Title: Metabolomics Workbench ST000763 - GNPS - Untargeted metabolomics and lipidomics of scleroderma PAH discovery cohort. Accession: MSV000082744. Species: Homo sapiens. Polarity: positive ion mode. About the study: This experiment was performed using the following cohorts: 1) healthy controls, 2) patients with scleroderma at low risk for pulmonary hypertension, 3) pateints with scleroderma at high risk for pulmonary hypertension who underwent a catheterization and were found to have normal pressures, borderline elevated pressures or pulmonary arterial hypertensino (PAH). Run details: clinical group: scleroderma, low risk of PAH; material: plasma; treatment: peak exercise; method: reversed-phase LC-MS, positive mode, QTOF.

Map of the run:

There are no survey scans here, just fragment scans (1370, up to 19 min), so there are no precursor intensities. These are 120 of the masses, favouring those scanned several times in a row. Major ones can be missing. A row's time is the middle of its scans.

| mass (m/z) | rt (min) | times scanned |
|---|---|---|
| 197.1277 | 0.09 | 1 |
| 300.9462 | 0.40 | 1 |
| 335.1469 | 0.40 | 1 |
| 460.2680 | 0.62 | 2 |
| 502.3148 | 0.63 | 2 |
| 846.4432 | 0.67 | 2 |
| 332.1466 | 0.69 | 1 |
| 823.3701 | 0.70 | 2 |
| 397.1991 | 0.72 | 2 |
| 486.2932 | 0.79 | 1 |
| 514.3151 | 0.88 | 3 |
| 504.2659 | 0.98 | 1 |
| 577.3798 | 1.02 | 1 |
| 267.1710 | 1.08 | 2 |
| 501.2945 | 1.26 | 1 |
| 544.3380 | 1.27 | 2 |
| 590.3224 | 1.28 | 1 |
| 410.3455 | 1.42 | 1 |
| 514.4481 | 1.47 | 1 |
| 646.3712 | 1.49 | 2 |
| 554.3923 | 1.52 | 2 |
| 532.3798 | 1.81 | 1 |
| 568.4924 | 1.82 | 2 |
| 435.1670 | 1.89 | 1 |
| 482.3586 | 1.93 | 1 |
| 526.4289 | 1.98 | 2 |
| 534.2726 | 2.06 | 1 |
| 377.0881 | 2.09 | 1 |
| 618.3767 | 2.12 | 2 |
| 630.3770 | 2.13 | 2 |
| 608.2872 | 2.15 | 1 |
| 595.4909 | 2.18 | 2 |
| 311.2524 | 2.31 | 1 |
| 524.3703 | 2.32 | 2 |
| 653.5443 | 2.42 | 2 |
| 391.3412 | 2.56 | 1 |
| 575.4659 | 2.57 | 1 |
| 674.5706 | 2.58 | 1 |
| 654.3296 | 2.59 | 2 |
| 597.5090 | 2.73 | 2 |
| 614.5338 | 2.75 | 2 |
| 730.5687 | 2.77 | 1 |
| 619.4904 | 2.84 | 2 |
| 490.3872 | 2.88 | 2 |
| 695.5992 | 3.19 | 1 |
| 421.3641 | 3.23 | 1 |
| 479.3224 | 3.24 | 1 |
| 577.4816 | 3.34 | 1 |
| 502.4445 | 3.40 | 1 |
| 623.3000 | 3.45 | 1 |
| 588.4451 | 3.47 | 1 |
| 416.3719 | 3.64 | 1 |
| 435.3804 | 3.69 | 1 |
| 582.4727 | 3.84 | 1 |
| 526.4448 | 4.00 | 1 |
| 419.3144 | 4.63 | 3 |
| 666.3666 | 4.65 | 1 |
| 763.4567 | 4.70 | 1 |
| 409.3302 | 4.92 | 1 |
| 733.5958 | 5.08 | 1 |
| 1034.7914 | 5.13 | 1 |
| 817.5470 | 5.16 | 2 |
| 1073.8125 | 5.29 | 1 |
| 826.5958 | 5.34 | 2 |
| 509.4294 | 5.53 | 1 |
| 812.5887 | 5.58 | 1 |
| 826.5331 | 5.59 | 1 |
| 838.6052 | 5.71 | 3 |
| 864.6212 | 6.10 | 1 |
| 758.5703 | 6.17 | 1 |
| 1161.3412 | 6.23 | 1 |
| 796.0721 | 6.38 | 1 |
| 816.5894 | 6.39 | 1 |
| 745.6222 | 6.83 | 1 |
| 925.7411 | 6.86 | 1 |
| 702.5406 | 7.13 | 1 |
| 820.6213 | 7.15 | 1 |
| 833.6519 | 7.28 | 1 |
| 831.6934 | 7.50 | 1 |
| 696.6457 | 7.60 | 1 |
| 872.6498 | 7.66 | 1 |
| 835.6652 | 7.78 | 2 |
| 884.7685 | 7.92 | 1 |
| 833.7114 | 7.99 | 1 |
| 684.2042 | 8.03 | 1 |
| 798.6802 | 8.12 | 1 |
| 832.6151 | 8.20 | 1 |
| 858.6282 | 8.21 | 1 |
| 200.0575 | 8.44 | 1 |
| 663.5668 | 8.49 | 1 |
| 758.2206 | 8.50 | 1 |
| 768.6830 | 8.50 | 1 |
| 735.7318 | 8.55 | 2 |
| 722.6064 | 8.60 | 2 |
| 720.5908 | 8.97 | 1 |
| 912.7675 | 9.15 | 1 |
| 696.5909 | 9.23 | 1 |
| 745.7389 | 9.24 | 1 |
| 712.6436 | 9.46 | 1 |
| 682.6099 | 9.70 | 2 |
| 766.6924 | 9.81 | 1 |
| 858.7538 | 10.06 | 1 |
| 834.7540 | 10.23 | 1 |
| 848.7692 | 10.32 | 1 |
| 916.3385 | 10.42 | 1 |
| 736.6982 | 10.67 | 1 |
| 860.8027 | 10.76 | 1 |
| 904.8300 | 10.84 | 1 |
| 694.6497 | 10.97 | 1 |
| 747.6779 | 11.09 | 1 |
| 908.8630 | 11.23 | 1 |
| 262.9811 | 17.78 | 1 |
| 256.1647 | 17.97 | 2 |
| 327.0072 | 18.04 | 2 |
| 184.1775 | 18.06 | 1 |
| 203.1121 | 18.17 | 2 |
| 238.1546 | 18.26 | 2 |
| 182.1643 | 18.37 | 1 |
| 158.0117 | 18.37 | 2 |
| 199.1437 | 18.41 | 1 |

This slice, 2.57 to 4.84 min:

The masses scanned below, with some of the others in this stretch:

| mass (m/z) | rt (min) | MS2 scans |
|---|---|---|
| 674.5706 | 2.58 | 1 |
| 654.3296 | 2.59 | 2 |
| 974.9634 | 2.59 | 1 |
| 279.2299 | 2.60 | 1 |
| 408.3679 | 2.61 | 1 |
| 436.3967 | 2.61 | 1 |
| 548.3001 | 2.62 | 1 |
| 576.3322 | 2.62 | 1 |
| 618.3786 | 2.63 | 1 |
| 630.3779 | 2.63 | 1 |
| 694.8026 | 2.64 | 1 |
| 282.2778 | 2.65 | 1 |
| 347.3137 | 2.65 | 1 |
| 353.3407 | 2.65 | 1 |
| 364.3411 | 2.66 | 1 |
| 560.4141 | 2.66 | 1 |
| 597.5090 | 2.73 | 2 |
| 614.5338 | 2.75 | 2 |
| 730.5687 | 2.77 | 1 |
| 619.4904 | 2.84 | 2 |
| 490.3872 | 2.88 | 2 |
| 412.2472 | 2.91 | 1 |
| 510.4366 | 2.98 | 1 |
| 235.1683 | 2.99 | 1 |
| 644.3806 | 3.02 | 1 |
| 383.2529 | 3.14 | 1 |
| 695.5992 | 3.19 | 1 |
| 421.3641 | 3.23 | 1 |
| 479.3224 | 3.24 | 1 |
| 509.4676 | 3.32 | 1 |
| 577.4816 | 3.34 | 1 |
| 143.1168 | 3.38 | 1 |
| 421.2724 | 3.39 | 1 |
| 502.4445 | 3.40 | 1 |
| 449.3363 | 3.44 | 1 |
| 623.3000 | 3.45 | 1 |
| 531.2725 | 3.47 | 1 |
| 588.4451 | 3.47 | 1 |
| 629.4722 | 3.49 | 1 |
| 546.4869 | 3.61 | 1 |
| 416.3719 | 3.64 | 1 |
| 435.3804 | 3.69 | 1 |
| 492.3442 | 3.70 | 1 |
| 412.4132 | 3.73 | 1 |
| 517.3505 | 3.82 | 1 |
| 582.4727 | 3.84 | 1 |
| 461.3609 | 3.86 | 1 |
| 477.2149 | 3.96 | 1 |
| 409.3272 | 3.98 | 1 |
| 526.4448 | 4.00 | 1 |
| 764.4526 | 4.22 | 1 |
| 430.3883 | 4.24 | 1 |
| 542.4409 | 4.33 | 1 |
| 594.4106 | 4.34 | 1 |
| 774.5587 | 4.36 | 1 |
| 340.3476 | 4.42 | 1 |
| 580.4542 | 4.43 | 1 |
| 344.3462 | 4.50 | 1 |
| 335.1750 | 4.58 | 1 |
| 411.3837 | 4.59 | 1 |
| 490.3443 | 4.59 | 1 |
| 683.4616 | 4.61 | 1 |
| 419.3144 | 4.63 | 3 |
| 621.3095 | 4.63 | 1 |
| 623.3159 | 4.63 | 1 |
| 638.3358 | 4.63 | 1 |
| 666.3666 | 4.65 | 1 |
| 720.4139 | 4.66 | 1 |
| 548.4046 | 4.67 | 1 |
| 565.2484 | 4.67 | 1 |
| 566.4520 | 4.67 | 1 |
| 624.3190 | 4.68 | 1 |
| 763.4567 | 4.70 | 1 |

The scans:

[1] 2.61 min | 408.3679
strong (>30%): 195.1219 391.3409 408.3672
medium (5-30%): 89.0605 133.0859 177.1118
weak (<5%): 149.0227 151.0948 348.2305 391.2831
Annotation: Mass differences fit NH3 to 391.3409. [M+NH4]+ of C22H46O5; a weak lead is 2-[2-[2-(2-tetradecoxyethoxy)ethoxy]ethoxy]ethanol, CCCCCCCCCCCCCCOCCOCCOCCOCCO or something close to it. Estimated probability 0.51.

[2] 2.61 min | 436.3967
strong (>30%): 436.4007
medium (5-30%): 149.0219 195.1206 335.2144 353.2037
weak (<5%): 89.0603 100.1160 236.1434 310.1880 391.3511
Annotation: Tentative composition C24H54NO5+. This scan alone may not settle the call.

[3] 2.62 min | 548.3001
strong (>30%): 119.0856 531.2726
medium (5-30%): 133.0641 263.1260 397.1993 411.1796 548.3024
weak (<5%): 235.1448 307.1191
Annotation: Mass differences fit NH3 to 531.2726. Likely formula C33H38O6 ([M+NH4]+, ion C33H42NO6+). Estimated probability 0.90.

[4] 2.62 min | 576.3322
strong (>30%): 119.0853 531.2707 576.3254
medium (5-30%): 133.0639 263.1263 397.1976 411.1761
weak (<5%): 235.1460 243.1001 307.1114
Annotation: Small ions: 119.0853 C9H11+. Tentative formulas, best first: C28H51NO9P+, score 0.14. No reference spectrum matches.

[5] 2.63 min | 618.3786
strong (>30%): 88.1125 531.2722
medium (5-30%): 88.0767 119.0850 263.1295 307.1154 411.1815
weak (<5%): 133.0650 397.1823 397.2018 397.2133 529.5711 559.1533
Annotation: Small ions: 119.0850 C9H11+, 88.1125 C5H14N+, 88.0767 C4H10NO+. Formula: undetermined. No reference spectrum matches.

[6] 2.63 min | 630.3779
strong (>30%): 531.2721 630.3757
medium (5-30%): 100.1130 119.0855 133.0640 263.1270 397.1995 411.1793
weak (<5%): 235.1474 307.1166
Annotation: Small ions: 119.0855 C9H11+, 100.1130 C6H14N+. Tentative formulas, best first: C39H52NO6+, score 0.20. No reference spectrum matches.

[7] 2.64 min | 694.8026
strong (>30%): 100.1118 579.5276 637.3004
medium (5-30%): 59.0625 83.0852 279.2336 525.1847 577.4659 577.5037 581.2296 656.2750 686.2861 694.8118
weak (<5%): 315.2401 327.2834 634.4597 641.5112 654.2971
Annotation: Small ions: 100.1118 C6H14N+, 83.0852 C6H11+. Formula: undetermined. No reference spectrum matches.

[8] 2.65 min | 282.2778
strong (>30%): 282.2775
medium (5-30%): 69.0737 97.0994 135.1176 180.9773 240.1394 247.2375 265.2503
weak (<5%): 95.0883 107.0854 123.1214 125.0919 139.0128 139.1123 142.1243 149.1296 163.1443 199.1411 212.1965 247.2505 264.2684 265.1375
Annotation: Mass differences fit H2O to 264.2684. The ion is C18H36NO+.

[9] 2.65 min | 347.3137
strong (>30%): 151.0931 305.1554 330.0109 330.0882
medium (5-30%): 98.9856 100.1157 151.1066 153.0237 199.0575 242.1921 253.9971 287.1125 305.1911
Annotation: The ion is C20H43O4+. This scan alone may not settle the call.

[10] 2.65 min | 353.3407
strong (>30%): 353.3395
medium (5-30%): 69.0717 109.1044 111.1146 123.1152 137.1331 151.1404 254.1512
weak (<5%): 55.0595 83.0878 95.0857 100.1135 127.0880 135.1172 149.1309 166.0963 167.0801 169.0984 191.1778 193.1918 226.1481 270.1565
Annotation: Tentative composition C23H45O2+.

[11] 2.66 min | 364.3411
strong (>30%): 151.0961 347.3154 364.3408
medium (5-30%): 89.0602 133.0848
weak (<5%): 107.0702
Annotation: Mass differences fit NH3 to 347.3154. [M+NH4]+ of C20H42O4; a weak lead is 2-[2-(2-tetradecoxyethoxy)ethoxy]ethanol, CCCCCCCCCCCCCCOCCOCCOCCO or something close to it. Estimated probability 0.59.

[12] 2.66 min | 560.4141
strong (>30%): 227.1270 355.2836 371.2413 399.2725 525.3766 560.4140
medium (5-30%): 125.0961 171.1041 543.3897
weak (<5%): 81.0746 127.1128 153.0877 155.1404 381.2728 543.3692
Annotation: Mass differences fit NH3 to 543.3897, H2O + NH3 to 525.3766. Tentative composition C30H58NO8+.

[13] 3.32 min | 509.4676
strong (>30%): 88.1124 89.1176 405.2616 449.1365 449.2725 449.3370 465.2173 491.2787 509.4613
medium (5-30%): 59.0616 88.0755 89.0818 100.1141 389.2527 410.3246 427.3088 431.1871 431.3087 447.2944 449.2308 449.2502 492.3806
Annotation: Small ions: 88.1124 C5H14N+, 88.0755 C4H10NO+. Formula: undetermined. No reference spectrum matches.

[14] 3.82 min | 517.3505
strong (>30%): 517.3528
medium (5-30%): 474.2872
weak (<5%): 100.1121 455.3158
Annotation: Tentative composition C29H50NaO6+. This ion alone may not settle the call.

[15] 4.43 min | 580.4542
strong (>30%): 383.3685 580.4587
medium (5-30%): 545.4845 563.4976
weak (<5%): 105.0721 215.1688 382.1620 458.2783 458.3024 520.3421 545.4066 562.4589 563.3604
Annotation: Tentative formulas, best first: C34H62NO6+, score 0.08. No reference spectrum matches.

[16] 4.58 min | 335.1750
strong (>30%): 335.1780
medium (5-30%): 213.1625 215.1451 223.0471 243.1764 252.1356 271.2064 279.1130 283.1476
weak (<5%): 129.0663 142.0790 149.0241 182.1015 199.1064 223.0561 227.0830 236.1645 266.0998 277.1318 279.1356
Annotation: Mass differences fit C4H8 to 279.1130. Tentative composition C19H28O3P+. May be an in-source fragment.

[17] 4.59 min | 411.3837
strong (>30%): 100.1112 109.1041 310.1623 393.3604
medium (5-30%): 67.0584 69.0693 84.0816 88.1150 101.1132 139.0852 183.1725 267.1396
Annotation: Small ions: 100.1112 C6H14N+, 84.0816 C5H10N+, 69.0693 C5H9+. Formula: undetermined. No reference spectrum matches.

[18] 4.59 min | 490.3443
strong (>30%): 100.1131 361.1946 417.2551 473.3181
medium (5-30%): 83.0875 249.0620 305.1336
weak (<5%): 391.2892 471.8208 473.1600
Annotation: Mass differences fit NH3 to 473.3181. Tentative composition C29H49NO3P+. Estimated probability 0.64.

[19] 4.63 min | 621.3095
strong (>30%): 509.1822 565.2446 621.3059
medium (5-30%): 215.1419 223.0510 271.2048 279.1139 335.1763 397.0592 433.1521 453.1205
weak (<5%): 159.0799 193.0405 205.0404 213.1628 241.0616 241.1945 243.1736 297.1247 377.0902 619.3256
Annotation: Tentative formulas, best first: C33H51O7P2+, score 0.10. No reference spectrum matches.

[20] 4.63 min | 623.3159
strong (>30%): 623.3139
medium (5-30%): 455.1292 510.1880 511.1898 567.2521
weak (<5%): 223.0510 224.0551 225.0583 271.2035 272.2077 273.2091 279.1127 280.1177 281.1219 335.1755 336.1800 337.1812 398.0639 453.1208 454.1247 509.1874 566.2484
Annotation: Mass differences fit C4H8 to 567.2521. Tentative composition C33H51O7P2+. What was isolated is the M+2 isotope of that ion.

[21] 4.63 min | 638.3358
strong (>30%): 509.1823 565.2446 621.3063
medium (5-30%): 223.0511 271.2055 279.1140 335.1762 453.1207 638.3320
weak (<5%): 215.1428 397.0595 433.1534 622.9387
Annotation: Tentative composition C33H54NO7P2+.

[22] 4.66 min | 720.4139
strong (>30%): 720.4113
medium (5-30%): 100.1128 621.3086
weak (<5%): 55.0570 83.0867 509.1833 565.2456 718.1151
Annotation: Small ions: 100.1128 C6H14N+. Tentative formulas, best first: C39H62NO9S+, score 0.13. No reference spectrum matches.

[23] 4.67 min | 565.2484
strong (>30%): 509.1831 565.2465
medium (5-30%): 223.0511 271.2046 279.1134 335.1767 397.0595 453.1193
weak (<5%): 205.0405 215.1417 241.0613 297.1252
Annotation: Tentative composition C29H43O7P2+. Estimated probability 0.58.

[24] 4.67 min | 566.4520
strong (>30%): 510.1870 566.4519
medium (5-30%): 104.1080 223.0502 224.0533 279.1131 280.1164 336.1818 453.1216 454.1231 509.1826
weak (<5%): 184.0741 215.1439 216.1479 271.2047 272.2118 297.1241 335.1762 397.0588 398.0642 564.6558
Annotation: Tentative composition C30H65NO6P+.

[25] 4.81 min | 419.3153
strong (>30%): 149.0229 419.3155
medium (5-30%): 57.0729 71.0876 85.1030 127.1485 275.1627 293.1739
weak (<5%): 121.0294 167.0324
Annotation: [M+H]+ of C26H42O4; probably Diisononyl phthalate, CC(C)CCCCCCOC(=O)c1ccccc1C(=O)OCCCCCCC(C)C or a near isomer. Estimated probability 0.76. Class: Benzene and substituted derivatives.

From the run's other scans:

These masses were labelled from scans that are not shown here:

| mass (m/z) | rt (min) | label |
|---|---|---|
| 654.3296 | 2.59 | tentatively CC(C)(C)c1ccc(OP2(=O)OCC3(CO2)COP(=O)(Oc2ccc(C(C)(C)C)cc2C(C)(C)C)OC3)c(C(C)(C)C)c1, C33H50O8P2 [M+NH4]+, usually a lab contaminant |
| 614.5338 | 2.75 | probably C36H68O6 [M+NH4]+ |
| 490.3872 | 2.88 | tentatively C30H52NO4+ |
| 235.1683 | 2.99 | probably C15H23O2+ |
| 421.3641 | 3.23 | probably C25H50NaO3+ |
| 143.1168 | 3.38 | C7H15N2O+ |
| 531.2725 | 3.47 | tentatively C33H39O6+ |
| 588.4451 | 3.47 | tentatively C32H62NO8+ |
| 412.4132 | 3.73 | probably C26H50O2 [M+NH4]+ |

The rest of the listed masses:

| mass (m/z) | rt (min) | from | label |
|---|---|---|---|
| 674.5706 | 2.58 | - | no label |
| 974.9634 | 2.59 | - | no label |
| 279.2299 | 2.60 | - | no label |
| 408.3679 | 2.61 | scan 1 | tentatively 2-[2-[2-(2-tetradecoxyethoxy)ethoxy]ethoxy]ethanol or an isomer, C22H46O5 [M+NH4]+, usually a lab contaminant |
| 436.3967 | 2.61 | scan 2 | tentatively C24H54NO5+ |
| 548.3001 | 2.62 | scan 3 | probably C33H38O6 [M+NH4]+ |
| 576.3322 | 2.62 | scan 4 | no label |
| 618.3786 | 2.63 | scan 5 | no label |
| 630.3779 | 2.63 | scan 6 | no label |
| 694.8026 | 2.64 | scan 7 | no label |
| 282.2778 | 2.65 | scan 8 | probably C18H36NO+ |
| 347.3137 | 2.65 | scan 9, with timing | probably [M+H]+ of the molecule that gives 364.3411 (tentatively 2-[2-(2-tetradecoxyethoxy)ethoxy]ethanol or an isomer), usually a lab contaminant |
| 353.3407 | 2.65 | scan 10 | tentatively C23H45O2+ |
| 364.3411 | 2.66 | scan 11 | tentatively 2-[2-(2-tetradecoxyethoxy)ethoxy]ethanol or an isomer, C20H42O4 [M+NH4]+, usually a lab contaminant |
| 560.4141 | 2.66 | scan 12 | tentatively C30H58NO8+ |
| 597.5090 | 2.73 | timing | probably [M+H]+ of the molecule that gives 614.5338 (C36H68O6) |
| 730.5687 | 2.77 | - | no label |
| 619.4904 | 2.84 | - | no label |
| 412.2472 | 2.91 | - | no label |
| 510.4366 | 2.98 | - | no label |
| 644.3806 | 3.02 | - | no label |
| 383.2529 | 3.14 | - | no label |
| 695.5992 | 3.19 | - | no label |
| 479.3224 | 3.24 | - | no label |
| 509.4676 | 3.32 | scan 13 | no label |
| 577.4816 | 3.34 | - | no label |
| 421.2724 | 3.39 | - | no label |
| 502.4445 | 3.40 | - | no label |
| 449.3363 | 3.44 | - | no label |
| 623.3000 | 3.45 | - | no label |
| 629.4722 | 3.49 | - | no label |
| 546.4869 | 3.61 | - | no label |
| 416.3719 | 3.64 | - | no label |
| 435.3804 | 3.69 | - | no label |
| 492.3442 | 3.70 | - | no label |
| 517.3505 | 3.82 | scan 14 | tentatively C29H50NaO6+ |
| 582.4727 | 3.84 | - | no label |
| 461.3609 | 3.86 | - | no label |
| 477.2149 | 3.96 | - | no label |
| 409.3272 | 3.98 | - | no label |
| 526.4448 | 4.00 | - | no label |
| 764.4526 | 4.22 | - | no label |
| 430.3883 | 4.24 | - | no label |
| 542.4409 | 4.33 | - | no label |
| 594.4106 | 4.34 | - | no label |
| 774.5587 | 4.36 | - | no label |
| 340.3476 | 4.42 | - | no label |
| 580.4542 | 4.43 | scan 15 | no label |
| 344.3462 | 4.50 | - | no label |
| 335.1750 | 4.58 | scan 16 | tentatively C19H28O3P+ |
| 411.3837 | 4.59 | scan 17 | no label |
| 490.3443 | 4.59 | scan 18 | tentatively C29H49NO3P+ |
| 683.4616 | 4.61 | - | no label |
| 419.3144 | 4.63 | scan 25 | likely Diisononyl phthalate or an isomer, C26H42O4 [M+H]+, usually a lab contaminant |
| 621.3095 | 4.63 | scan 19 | no label |
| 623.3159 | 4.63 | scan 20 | perhaps an isotope peak of C33H51O7P2+ |
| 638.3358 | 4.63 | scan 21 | tentatively C33H54NO7P2+ |
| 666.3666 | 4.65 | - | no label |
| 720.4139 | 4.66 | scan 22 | no label |
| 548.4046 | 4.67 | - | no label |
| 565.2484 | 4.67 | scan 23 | tentatively C29H43O7P2+ |
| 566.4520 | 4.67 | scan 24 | tentatively C30H65NO6P+ |
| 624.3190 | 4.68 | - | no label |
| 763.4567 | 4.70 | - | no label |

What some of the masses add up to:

- At 2.66 min, 2 masses probably come from one molecule, tentatively 2-[2-(2-tetradecoxyethoxy)ethoxy]ethanol or an isomer (C20H42O4), usually a lab contaminant: 364.3411 [M+NH4]+ and 347.3137 [M+H]+.
- At 2.75 min, 2 masses probably come from one molecule, C36H68O6: 614.5338 [M+NH4]+ and 597.5090 [M+H]+.